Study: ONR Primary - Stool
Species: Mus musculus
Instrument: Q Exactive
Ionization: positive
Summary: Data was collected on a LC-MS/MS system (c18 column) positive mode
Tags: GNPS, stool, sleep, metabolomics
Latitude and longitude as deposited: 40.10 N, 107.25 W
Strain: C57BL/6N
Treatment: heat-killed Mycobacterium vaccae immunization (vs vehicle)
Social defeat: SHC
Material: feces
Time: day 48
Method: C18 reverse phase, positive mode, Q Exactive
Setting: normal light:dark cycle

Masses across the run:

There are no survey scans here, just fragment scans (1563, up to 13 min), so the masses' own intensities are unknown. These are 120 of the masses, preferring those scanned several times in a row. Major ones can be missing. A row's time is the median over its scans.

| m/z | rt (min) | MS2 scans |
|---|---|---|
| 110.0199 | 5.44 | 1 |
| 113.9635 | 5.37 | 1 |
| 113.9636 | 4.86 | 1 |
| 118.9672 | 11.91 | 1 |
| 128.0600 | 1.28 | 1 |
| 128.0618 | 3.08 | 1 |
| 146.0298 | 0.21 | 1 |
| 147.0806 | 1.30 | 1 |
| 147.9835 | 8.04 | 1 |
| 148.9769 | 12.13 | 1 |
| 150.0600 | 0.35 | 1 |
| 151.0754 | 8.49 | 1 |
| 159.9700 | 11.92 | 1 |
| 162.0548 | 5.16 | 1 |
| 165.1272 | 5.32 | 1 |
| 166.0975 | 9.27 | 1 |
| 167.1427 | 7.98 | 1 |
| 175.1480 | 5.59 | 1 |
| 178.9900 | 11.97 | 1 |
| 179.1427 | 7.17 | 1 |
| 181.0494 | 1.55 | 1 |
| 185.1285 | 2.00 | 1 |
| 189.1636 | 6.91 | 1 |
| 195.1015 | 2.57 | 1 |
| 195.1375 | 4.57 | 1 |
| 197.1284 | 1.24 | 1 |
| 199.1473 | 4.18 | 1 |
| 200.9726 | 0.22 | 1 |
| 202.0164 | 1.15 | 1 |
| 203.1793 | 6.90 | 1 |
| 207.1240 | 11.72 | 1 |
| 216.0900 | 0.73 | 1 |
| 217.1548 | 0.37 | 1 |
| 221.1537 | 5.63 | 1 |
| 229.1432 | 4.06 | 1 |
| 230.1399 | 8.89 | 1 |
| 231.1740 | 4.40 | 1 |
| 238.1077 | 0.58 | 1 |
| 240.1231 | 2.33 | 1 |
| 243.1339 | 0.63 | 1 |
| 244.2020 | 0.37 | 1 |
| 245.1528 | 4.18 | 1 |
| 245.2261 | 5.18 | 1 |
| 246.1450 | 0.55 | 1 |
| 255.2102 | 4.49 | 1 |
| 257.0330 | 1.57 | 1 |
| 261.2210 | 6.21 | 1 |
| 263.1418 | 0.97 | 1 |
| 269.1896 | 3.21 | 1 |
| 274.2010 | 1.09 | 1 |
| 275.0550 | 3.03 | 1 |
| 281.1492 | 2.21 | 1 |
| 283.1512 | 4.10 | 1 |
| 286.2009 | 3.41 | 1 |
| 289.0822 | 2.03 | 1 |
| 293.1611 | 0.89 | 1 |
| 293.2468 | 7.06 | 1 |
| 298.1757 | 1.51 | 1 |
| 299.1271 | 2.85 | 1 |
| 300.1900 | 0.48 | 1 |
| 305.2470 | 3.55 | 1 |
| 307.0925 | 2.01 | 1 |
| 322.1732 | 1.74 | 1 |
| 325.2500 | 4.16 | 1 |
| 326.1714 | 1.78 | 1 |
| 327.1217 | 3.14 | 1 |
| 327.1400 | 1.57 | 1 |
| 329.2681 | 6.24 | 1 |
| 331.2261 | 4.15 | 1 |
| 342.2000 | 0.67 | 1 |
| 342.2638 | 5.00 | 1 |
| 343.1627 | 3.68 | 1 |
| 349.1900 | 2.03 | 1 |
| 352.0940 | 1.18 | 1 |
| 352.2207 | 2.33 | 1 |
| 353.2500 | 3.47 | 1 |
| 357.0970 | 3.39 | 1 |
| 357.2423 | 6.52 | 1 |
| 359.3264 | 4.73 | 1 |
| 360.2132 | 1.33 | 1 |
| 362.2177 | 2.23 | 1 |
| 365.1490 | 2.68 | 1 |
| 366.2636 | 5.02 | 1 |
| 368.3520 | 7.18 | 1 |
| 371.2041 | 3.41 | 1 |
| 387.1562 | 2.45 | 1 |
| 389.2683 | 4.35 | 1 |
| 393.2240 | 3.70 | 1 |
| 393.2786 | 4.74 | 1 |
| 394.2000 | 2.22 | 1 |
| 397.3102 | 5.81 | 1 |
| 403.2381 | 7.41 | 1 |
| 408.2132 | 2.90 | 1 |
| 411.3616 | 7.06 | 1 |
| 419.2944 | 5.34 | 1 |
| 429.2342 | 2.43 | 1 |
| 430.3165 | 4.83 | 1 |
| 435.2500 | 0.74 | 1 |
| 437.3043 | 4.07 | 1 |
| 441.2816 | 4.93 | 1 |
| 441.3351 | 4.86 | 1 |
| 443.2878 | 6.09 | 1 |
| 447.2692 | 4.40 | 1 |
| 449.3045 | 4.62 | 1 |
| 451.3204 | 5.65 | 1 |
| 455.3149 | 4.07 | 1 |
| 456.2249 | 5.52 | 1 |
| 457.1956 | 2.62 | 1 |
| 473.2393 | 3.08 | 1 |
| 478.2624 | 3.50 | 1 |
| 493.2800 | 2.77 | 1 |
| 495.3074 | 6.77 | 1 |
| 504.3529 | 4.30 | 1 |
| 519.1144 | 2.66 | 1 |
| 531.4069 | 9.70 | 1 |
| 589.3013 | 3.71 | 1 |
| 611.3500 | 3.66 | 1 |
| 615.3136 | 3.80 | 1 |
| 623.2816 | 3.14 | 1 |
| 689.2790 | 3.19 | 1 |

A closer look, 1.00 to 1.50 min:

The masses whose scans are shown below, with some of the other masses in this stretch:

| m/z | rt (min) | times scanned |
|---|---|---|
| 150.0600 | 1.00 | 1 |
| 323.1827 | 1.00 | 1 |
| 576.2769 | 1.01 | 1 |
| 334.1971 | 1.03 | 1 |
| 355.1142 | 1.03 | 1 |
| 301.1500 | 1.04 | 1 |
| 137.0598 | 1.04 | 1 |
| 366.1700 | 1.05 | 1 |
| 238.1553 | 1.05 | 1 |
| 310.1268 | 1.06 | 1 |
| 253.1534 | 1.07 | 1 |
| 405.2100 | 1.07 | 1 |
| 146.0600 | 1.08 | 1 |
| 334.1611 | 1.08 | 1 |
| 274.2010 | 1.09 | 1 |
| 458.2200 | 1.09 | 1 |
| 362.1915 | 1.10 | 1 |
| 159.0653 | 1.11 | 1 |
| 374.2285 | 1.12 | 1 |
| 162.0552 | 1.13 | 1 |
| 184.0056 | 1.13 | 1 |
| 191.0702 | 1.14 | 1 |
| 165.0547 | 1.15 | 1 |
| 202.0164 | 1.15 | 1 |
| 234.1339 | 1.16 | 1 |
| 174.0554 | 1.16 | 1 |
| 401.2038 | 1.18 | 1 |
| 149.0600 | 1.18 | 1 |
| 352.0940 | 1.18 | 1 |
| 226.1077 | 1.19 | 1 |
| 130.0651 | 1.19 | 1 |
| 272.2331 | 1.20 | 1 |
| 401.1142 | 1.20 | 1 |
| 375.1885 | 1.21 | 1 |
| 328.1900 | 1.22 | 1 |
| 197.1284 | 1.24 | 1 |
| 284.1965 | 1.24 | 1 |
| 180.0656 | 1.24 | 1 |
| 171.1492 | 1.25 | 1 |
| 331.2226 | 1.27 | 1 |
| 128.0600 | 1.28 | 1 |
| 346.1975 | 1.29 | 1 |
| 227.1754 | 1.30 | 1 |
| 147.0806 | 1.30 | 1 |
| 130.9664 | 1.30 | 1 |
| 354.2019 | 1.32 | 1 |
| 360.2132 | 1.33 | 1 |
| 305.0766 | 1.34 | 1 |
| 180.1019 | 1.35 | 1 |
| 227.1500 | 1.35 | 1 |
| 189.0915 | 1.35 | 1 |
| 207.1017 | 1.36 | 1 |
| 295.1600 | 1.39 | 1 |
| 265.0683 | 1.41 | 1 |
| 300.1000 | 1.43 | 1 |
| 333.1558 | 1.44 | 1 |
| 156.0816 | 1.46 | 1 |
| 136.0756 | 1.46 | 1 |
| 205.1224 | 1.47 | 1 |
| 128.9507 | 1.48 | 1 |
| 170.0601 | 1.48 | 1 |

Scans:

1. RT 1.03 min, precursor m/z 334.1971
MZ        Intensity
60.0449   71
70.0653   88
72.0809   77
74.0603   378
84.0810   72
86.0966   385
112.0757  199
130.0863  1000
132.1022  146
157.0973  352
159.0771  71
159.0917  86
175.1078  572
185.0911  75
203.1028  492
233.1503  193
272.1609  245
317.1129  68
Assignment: Tentatively Thr-Thr-Leu, CC(C)CC(NC(=O)C(NC(=O)C(N)C(C)O)C(C)O)C(=O)O or a related isomer (C14H27N3O6, [M+H]+). Estimated probability 0.51. Likely class: Polypeptides.
Ranked candidates for C14H27N3O6 [M+H]+:
- 0.15 Thr-Thr-Leu, CC(C)CC(NC(=O)C(NC(=O)C(N)C(C)O)C(C)O)C(=O)O
- 0.11 Thr-Thr-Ile, CCC(C)C(NC(=O)C(NC(=O)C(N)C(C)O)C(C)O)C(=O)O
- 0.74 none of these
Peaks:
- 60.0449 C2H6NO+
- 70.0653 C4H8N+
- 72.0809 C4H10N+
- 74.0603 C3H8NO+
- 84.0810 C5H10N+
- 86.0966 C5H12N+
- 112.0757 C6H10NO+
- 130.0863 C6H12NO2+
- 132.1022 C6H14NO2+
- 157.0973 C7H13N2O2+
- 159.0771 C6H11N2O3+
- 159.0917 C10H11N2+
- 175.1078 C7H15N2O3+
- 203.1028 C8H15N2O4+
- 233.1503 C10H21N2O4+
- 272.1609 C12H22N3O4+

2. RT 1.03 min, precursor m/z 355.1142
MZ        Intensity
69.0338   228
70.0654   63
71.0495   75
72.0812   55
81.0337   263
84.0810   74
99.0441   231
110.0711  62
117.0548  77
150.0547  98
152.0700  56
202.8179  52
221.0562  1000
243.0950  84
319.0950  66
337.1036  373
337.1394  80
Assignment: Likely formula C15H18N2O8 ([M+H]+, ion C15H19N2O8+). Estimated probability 0.94.
Peaks:
- 69.0338 C4H5O+
- 70.0654 C4H8N+
- 71.0495 C4H7O+
- 72.0812 C4H10N+
- 81.0337 C5H5O+
- 84.0810 C5H10N+
- 99.0441 C5H7O2+
- 117.0548 C5H9O3+
- 150.0547 C8H8NO2+
- 152.0700 C8H10NO2+
- 221.0562 C10H9N2O4+
- 337.1036 C15H17N2O7+

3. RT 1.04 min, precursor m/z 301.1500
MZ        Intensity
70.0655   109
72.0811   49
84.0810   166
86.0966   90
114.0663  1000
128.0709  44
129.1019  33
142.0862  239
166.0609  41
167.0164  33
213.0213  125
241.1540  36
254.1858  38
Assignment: Ranked ion formulas (unconfirmed): C12H21N4O5+, score 0.78. Top candidate: [M+H]+ of C12H20N4O5. Assuming C12H21N4O5+: assigned product ions: 166.0609 C7H8N3O2+, 142.0862 C7H12NO2+, 128.0709 C6H10NO2+, 114.0663 C4H8N3O+, 86.0966 C5H12N+, 84.0810 C5H10N+, 72.0811 C4H10N+, 70.0655 C4H8N+. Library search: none.

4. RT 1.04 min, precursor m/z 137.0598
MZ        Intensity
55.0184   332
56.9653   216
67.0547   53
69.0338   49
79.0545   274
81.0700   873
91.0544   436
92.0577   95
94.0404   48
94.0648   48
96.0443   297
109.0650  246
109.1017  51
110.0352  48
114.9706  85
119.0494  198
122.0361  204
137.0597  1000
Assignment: Composition C8H9O2+; not identified further. Estimated probability 0.99.
Peaks:
- 55.0184 C3H3O+
- 67.0547 C5H7+
- 69.0338 C4H5O+
- 79.0545 C6H7+
- 81.0700 C6H9+
- 91.0544 C7H7+
- 109.0650 C7H9O+
- 119.0494 C8H7O+
- 122.0361 C7H6O2+•
- 137.0597 C8H9O2+ precursor

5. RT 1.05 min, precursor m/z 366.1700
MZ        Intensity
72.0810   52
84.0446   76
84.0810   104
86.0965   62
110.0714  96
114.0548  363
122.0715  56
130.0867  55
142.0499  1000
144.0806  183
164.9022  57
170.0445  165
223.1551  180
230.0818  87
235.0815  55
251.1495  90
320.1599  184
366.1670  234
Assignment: By mass alone: 144.0806 C10H10N+, 142.0499 C6H8NO3+, 130.0867 C6H12NO2+, 114.0548 C5H8NO2+, 110.0714 C5H8N3+, 86.0965 C5H12N+, 84.0810 C5H10N+, 84.0446 C4H6NO+, 72.0810 C4H10N+. No confident formula. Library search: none.

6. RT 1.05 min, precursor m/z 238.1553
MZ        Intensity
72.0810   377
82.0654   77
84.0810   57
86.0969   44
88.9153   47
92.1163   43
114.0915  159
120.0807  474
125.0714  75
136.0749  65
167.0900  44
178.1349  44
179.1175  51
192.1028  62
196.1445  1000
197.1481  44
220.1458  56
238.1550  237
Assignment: Likely formula C12H19N3O2 ([M+H]+, ion C12H20N3O2+). Estimated probability 0.76.
Peaks:
- 72.0810 C4H10N+
- 82.0654 C5H8N+
- 84.0810 C5H10N+
- 86.0969 C5H12N+
- 114.0915 C6H12NO+
- 120.0807 C8H10N+
- 125.0714 C6H9N2O+
- 136.0749 C8H10NO+
- 179.1175 C10H15N2O+
- 192.1028 C11H14NO2+
- 196.1445 C10H18N3O+
- 238.1550 C12H20N3O2+ precursor

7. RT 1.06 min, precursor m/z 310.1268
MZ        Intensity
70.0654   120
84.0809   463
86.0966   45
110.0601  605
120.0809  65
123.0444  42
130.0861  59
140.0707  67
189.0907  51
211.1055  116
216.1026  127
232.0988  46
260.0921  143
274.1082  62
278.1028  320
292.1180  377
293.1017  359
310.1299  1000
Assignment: Neutral losses: NH3 to 293.1017. Ranked ion formulas (unconfirmed): C15H20NO6+, score 0.83. Assuming C15H20NO6+: assigned ions: 293.1017 C15H17O6+, 292.1180 C15H18NO5+, 278.1028 C14H16NO5+, 274.1082 C15H16NO4+, 260.0921 C14H14NO4+, 216.1026 C13H14NO2+, 189.0907 C12H13O2+, 123.0444 C7H7O2+. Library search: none.

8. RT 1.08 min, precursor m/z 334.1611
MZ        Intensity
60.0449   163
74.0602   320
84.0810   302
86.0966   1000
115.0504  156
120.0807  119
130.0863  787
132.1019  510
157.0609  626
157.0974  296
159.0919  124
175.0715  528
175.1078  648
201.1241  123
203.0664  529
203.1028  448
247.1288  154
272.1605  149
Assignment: Likely formula C13H23N3O7 ([M+H]+, ion C13H24N3O7+). Estimated probability 0.98.
Peaks:
- 60.0449 C2H6NO+
- 74.0602 C3H8NO+
- 84.0810 C5H10N+
- 86.0966 C5H12N+
- 115.0504 C4H7N2O2+
- 120.0807 C8H10N+
- 130.0863 C6H12NO2+
- 132.1019 C6H14NO2+
- 157.0609 C6H9N2O3+
- 157.0974 C7H13N2O2+
- 159.0919 C10H11N2+
- 175.0715 C6H11N2O4+
- 175.1078 C7H15N2O3+
- 201.1241 C9H17N2O3+
- 203.0664 C7H11N2O5+
- 203.1028 C8H15N2O4+
- 247.1288 C10H19N2O5+
- 272.1605 C12H22N3O4+

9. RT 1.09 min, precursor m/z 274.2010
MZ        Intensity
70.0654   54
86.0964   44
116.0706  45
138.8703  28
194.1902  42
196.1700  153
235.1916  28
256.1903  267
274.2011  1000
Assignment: Likely formula C14H27NO4 ([M+H]+, ion C14H28NO4+). Estimated probability 0.89.
Peaks:
- 70.0654 C4H8N+
- 86.0964 C5H12N+
- 116.0706 C5H10NO2+
- 194.1902 C13H24N+
- 196.1700 C12H22NO+
- 235.1916 C12H27O4+
- 256.1903 C14H26NO3+
- 274.2011 C14H28NO4+ precursor

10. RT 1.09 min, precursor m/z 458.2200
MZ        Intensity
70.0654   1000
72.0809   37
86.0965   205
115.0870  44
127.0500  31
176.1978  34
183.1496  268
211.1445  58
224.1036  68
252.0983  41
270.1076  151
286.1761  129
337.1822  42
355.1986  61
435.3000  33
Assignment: By mass alone: 86.0965 C5H12N+, 70.0654 C4H8N+. No confident formula. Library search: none.

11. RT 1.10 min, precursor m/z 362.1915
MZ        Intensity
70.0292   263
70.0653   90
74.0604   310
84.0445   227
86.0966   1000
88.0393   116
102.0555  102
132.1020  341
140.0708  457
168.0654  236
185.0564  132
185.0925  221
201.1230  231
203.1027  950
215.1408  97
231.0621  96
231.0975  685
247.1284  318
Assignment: Likely formula C15H27N3O7 ([M+H]+, ion C15H28N3O7+). Estimated probability 0.94.
Ranked candidates for C15H27N3O7 [M+H]+:
- 0.25 Thr-Glu-Leu, CC(C)CC(NC(=O)C(CCC(=O)O)NC(=O)C(N)C(C)O)C(=O)O
- 0.09 Thr-Glu-Ile, CCC(C)C(NC(=O)C(CCC(=O)O)NC(=O)C(N)C(C)O)C(=O)O
- 0.66 none of these
Peaks:
- 70.0292 C3H4NO+
- 70.0653 C4H8N+
- 74.0604 C3H8NO+
- 84.0445 C4H6NO+
- 86.0966 C5H12N+
- 88.0393 C3H6NO2+
- 102.0555 C4H8NO2+
- 132.1020 C6H14NO2+
- 140.0708 C7H10NO2+
- 168.0654 C8H10NO3+
- 185.0564 C7H9N2O4+
- 185.0925 C8H13N2O3+
- 201.1230 C9H17N2O3+
- 203.1027 C8H15N2O4+
- 231.0621 C8H11N2O6+
- 231.0975 C9H15N2O5+
- 247.1284 C10H19N2O5+

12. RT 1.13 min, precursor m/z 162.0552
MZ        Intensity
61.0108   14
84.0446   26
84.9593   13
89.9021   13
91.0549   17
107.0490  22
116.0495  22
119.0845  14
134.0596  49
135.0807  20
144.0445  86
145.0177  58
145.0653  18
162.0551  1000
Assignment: Likely formula C9H7NO2 ([M+H]+, ion C9H8NO2+). Estimated probability 0.92.
Ranked candidates for C9H7NO2 [M+H]+:
- 0.13 Quinoline-4,8-diol, Oc1ccnc2c(O)cccc12
- 0.10 quinoline-2,6-diol, Oc1ccc2nc(O)ccc2c1
- 0.09 Jineol, Oc1cnc2c(O)cccc2c1
- 0.68 none of these
Peaks:
- 91.0549 C7H7+
- 107.0490 C7H7O+
- 116.0495 C8H6N+
- 134.0596 C8H8NO+
- 144.0445 C9H6NO+
- 162.0551 C9H8NO2+ precursor

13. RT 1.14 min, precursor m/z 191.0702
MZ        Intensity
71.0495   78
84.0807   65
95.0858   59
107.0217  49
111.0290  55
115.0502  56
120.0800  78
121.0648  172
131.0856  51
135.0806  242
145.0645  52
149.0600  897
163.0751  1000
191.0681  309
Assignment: Composition C11H11O3+; not identified further. Estimated probability 1.00.
Peaks:
- 71.0495 C4H7O+
- 121.0648 C8H9O+
- 135.0806 C9H11O+
- 145.0645 C10H9O+
- 149.0600 C9H9O2+
- 163.0751 C10H11O2+
- 191.0681 C11H11O3+ precursor

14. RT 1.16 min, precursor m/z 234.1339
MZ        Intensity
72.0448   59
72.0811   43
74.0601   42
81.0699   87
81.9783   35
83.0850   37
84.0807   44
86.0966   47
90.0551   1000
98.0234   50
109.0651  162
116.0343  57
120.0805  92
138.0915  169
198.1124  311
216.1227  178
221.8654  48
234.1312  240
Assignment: Likely formula C10H19NO5 ([M+H]+, ion C10H20NO5+). Estimated probability 0.98.
Ranked candidates for C10H19NO5 [M+H]+:
- 0.20 CC(O)C(C)(C)C(O)C(=O)NCCC(=O)O
- 0.10 CCC(C)(CO)C(O)C(=O)NCCC(=O)O (in silico)
- 0.03 CC(C)(CCO)C(O)C(=O)NCCC(=O)O
- 0.67 none of these
Peaks:
- 72.0448 C3H6NO+
- 72.0811 C4H10N+
- 74.0601 C3H8NO+
- 81.0699 C6H9+
- 84.0807 C5H10N+
- 86.0966 C5H12N+
- 90.0551 C3H8NO2+
- 98.0234 C4H4NO2+
- 109.0651 C7H9O+
- 116.0343 C4H6NO3+
- 120.0805 C8H10N+
- 138.0915 C8H12NO+
- 198.1124 C10H16NO3+
- 216.1227 C10H18NO4+
- 234.1312 C10H20NO5+ precursor

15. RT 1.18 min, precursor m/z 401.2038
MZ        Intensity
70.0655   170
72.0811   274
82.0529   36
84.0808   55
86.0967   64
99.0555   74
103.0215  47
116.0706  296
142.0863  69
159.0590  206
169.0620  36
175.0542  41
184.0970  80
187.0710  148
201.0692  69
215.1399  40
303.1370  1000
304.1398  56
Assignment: By mass alone: 142.0863 C7H12NO2+, 116.0706 C5H10NO2+, 99.0555 C4H7N2O+, 86.0967 C5H12N+, 84.0808 C5H10N+, 72.0811 C4H10N+, 70.0655 C4H8N+. Ranked ion formulas (unconfirmed): C20H30N2NaO5+, score 0.16. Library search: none.

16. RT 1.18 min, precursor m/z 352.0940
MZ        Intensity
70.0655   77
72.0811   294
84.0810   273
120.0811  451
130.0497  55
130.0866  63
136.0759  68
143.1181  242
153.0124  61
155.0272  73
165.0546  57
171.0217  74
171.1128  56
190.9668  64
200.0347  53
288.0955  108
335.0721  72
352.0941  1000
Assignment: By mass alone: 171.1128 C8H15N2O2+, 143.1181 C7H15N2O+, 136.0759 C8H10NO+, 130.0866 C6H12NO2+, 130.0497 C5H8NO3+, 120.0811 C8H10N+, 84.0810 C5H10N+, 72.0811 C4H10N+, 70.0655 C4H8N+. No confident formula. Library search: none.

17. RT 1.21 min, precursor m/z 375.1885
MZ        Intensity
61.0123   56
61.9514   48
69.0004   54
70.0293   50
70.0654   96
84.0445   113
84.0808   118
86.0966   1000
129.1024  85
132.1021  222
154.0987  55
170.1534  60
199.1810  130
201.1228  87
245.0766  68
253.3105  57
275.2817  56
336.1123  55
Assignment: By mass alone: 132.1021 C6H14NO2+, 129.1024 C6H13N2O+, 86.0966 C5H12N+, 84.0808 C5H10N+, 84.0445 C4H6NO+, 70.0654 C4H8N+. No confident formula. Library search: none.

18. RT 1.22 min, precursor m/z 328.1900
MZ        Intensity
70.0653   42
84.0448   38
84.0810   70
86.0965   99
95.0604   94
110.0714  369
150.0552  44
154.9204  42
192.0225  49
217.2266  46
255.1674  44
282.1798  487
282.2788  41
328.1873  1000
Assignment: By mass alone: 110.0714 C5H8N3+, 95.0604 C5H7N2+, 86.0965 C5H12N+, 84.0810 C5H10N+, 84.0448 C4H6NO+, 70.0653 C4H8N+. No confident formula. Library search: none.

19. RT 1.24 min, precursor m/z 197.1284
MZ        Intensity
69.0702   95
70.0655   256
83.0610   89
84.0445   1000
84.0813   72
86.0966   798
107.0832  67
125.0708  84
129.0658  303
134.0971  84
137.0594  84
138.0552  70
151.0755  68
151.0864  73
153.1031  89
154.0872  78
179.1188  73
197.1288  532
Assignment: Composition C10H17N2O2+; not identified further. Estimated probability 1.00.
Peaks:
- 69.0702 C5H9+
- 70.0655 C4H8N+
- 83.0610 C4H7N2+
- 84.0445 C4H6NO+
- 84.0813 C5H10N+
- 86.0966 C5H12N+
- 125.0708 C6H9N2O+
- 129.0658 C5H9N2O2+
- 134.0971 C9H12N+
- 137.0594 C8H9O2+
- 138.0552 C7H8NO2+
- 151.0755 C9H11O2+
- 151.0864 C8H11N2O+
- 153.1031 C8H13N2O+
- 154.0872 C8H12NO2+
- 179.1188 C10H15N2O+
- 197.1288 C10H17N2O2+ precursor

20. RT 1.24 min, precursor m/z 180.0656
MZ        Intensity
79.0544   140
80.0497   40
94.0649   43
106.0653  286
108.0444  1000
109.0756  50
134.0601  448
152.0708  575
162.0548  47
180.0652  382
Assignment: Composition C9H10NO3+; not identified further. Estimated probability 1.00.
Ranked candidates:
- 0.17 2-[2-formyl-5-(hydroxymethyl)pyrrol-1-yl]propanoic acid, CC(C(=O)O)n1c(C=O)ccc1CO as [M+H-H2O]+ (in silico)
- 0.04 CC1C(=O)OCc2ccc(C=O)n21 as [M+H]+
- 0.79 none of these
Peaks:
- 79.0544 C6H7+
- 94.0649 C6H8N+
- 106.0653 C7H8N+
- 108.0444 C6H6NO+
- 134.0601 C8H8NO+
- 152.0708 C8H10NO2+
- 162.0548 C9H8NO2+
- 180.0652 C9H10NO3+ precursor

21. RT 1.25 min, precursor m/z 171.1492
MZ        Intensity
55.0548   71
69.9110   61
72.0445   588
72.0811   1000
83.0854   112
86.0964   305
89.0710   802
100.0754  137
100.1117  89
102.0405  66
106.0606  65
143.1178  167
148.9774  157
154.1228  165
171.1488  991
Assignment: Likely formula C9H18N2O ([M+H]+, ion C9H19N2O+). Estimated probability 0.97.
Ranked candidates for C9H18N2O [M+H]+:
- 0.17 3-Cyclohexyl-1,1-dimethylurea, CN(C)C(=O)NC1CCCCC1
- 0.83 none of these
Peaks:
- 55.0548 C4H7+
- 72.0445 C3H6NO+
- 72.0811 C4H10N+
- 83.0854 C6H11+
- 86.0964 C5H12N+
- 89.0710 C3H9N2O+
- 100.0754 C5H10NO+
- 100.1117 C6H14N+
- 143.1178 C7H15N2O+
- 154.1228 C9H16NO+
- 171.1488 C9H19N2O+ precursor

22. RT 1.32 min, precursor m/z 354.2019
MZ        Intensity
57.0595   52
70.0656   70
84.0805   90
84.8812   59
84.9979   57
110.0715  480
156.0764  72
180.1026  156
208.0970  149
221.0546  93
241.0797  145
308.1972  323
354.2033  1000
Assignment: Tentative composition C17H28N3O5+. Estimated probability 0.78.
Ranked candidates for C17H27N3O5 [M+H]+:
- 0.11 O=C(O)CCCCCCCCCC(=O)NC(Cc1cnc[nH]1)C(=O)O (in silico)
- 0.89 none of these
Peaks:
- 70.0656 C4H8N+
- 84.0805 C5H10N+
- 110.0715 C5H8N3+
- 156.0764 C6H10N3O2+
- 180.1026 C10H14NO2+
- 208.0970 C11H14NO3+
- 308.1972 C16H26N3O3+
- 354.2033 C17H28N3O5+ precursor

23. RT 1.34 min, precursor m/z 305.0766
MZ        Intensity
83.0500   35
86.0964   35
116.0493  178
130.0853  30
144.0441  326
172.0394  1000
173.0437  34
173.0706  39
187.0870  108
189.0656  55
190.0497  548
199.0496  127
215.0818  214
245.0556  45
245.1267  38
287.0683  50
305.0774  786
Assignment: Tentatively 2-(2-oxo-1,2-dihydroquinoline-4-carboxamido)succinic acid, O=C(O)CC(NC(=O)c1cc(O)nc2ccccc12)C(=O)O or a related isomer (C14H12N2O6, [M+H]+). Estimated probability 0.50.
Ranked candidates for C14H12N2O6 [M+H]+:
- 0.15 2-(2-oxo-1,2-dihydroquinoline-4-carboxamido)succinic acid, O=C(O)CC(NC(=O)c1cc(O)nc2ccccc12)C(=O)O
- 0.85 none of these
Peaks:
- 116.0493 C8H6N+
- 144.0441 C9H6NO+
- 172.0394 C10H6NO2+
- 187.0870 C11H11N2O+
- 189.0656 C10H9N2O2+
- 190.0497 C10H8NO3+
- 199.0496 C11H7N2O2+
- 215.0818 C12H11N2O2+
- 245.0556 C12H9N2O4+
- 305.0774 C14H13N2O6+ precursor

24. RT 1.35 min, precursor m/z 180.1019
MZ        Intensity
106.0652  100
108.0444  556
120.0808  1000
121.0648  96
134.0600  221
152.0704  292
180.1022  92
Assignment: Likely formula C10H13NO2 ([M+H]+, ion C10H14NO2+). Estimated probability 0.97.
Ranked candidates for C10H13NO2 [M+H]+:
- 0.06 N-[4-(2-hydroxyethyl)phenyl]acetamide, CC(=O)Nc1ccc(CCO)cc1
- 0.04 Methyl l-phenylalaninate, COC(=O)C(N)Cc1ccccc1
- 0.90 none of these
Peaks:
- 106.0652 C7H8N+
- 108.0444 C6H6NO+
- 120.0808 C8H10N+
- 121.0648 C8H9O+
- 134.0600 C8H8NO+
- 152.0704 C8H10NO2+
- 180.1022 C10H14NO2+ precursor

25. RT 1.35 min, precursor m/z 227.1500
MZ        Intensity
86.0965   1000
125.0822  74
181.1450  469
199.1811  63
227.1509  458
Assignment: Likely formula C10H18N4O2 ([M+H]+, ion C10H19N4O2+). Estimated probability 0.96. Likely class: Carboxylic acids and derivatives.
Ranked candidates for C10H18N4O2 [M+H]+:
- 0.32 CC(C)CC(NCc1cn(C)nn1)C(=O)O
- 0.03 CC(C)CC(NCc1ncnn1C)C(=O)O
- 0.65 none of these
Peaks:
- 86.0965 C5H12N+
- 125.0822 C5H9N4+
- 181.1450 C9H17N4+
- 227.1509 C10H19N4O2+ precursor

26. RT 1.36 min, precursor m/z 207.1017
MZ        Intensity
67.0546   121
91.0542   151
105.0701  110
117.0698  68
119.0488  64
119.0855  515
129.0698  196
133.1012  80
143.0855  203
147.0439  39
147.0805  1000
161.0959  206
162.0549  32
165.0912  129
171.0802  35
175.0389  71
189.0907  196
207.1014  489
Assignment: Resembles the [M+H]+ spectrum of 2-Methyl-3-methoxy-4-phenylbutyric acid (COC(Cc1ccccc1)C(C)C(=O)O, m/z 209.1172); the precursor differs by -H2. Likely C12H14O3, observed as [M+H]+. Treat the relationship as a lead only.
Peaks:
- 67.0546 C5H7+
- 91.0542 C7H7+
- 105.0701 C8H9+
- 117.0698 C9H9+
- 119.0855 C9H11+
- 129.0698 C10H9+
- 133.1012 C10H13+
- 143.0855 C11H11+
- 147.0439 C9H7O2+
- 147.0805 C10H11O+
- 161.0959 C11H13O+
- 165.0912 C10H13O2+
- 171.0802 C12H11O+
- 189.0907 C12H13O2+
- 207.1014 C12H15O3+ precursor

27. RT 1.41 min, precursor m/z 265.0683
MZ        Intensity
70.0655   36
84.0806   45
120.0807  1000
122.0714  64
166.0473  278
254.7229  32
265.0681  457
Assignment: By mass alone: 122.0714 C6H8N3+. No confident formula. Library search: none.

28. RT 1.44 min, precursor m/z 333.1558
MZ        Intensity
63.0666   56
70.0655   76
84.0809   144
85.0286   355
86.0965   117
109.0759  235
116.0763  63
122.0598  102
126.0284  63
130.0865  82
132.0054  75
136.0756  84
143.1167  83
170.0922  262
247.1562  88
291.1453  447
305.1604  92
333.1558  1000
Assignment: Neutral losses: CO to 305.1604, C2H2O to 291.1453, C3H2O3 to 247.1562. Ranked ion formulas (unconfirmed): C16H21N4O4+, score 0.75. Top candidate: [M+H]+ of C16H20N4O4. Assuming C16H21N4O4+: fragment formulas: 305.1604 C15H21N4O3+, 291.1453 C14H19N4O3+, 247.1562 C13H19N4O+, 170.0922 C7H12N3O2+, 136.0756 C8H10NO+, 130.0865 C6H12NO2+, 122.0598 C7H8NO+, 109.0759 C6H9N2+, 86.0965 C5H12N+, 85.0286 C4H5O2+, 84.0809 C5H10N+, 70.0655 C4H8N+. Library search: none.

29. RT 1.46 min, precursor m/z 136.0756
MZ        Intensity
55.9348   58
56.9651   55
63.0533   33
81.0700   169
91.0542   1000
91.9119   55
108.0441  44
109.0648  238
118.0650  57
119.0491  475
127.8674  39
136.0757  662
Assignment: Composition C8H10NO+; not identified further. Estimated probability 1.00.
Peaks:
- 81.0700 C6H9+
- 91.0542 C7H7+
- 108.0441 C6H6NO+
- 109.0648 C7H9O+
- 118.0650 C8H8N+
- 119.0491 C8H7O+
- 136.0757 C8H10NO+ precursor

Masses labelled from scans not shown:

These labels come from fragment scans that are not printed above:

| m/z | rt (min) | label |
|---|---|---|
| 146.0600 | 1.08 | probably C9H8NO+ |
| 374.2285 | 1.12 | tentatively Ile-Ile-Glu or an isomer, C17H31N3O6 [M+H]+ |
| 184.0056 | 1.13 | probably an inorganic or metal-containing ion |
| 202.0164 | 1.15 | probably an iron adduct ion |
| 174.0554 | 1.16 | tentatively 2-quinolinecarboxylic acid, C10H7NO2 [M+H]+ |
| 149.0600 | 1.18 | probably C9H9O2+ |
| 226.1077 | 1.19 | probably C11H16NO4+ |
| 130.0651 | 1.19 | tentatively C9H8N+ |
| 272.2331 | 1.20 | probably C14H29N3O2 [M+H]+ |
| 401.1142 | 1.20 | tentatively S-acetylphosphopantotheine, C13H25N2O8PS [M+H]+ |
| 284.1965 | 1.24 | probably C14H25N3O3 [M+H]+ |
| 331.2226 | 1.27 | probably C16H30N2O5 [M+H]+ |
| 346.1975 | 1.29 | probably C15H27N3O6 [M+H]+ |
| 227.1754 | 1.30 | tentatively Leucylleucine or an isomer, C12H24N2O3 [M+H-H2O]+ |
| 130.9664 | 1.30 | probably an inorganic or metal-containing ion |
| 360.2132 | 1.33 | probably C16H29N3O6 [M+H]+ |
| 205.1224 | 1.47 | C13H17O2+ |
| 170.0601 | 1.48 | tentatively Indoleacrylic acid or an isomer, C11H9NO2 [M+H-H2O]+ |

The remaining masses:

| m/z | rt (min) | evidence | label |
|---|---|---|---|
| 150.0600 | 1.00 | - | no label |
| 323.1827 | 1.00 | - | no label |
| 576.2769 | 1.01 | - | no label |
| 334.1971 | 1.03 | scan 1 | tentatively Thr-Thr-Leu or an isomer, C14H27N3O6 [M+H]+ |
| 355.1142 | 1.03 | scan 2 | probably C15H18N2O8 [M+H]+ |
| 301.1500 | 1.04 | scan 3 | no label |
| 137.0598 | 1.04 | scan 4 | C8H9O2+ |
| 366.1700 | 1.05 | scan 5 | no label |
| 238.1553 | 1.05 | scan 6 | probably C12H19N3O2 [M+H]+ |
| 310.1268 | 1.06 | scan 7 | no label |
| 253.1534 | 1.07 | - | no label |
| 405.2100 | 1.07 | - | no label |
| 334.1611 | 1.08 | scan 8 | probably C13H23N3O7 [M+H]+ |
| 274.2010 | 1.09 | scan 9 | probably C14H27NO4 [M+H]+ |
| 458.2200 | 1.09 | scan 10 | no label |
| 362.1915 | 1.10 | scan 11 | probably C15H27N3O7 [M+H]+ |
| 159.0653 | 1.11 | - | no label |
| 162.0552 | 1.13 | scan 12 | probably C9H7NO2 [M+H]+ |
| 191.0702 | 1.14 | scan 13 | C11H11O3+ |
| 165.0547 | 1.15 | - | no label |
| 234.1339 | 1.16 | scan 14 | probably C10H19NO5 [M+H]+ |
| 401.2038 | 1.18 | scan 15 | no label |
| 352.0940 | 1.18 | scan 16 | no label |
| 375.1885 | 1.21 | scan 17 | no label |
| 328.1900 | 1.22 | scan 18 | no label |
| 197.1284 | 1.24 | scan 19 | C10H17N2O2+ |
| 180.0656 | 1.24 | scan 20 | C9H10NO3+ |
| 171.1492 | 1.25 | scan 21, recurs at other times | probably C9H18N2O [M+H]+ (perhaps background, or a peak's tail) |
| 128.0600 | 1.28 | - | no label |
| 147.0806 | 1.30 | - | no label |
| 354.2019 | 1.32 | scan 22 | tentatively C17H28N3O5+ |
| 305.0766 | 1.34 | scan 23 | tentatively 2-(2-oxo-1,2-dihydroquinoline-4-carboxamido)succinic acid or an isomer, C14H12N2O6 [M+H]+ |
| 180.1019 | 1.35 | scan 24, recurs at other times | probably C10H13NO2 [M+H]+ (perhaps background, or a peak's tail) |
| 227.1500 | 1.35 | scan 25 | probably C10H18N4O2 [M+H]+ |
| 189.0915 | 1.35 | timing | probably [M+H-H2O]+ of the molecule that gives 207.1017 (C12H14O3) |
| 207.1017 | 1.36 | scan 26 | probably C12H14O3 [M+H]+ |
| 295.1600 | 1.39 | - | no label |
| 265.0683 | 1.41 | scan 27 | no label |
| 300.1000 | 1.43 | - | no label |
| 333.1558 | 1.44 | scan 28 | no label |
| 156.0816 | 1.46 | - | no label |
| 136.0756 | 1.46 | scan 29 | C8H10NO+ |
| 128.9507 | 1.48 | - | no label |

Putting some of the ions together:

- At 1.36 min, 2 masses probably come from one molecule, C12H14O3: 207.1017 [M+H]+ and 189.0915 [M+H-H2O]+.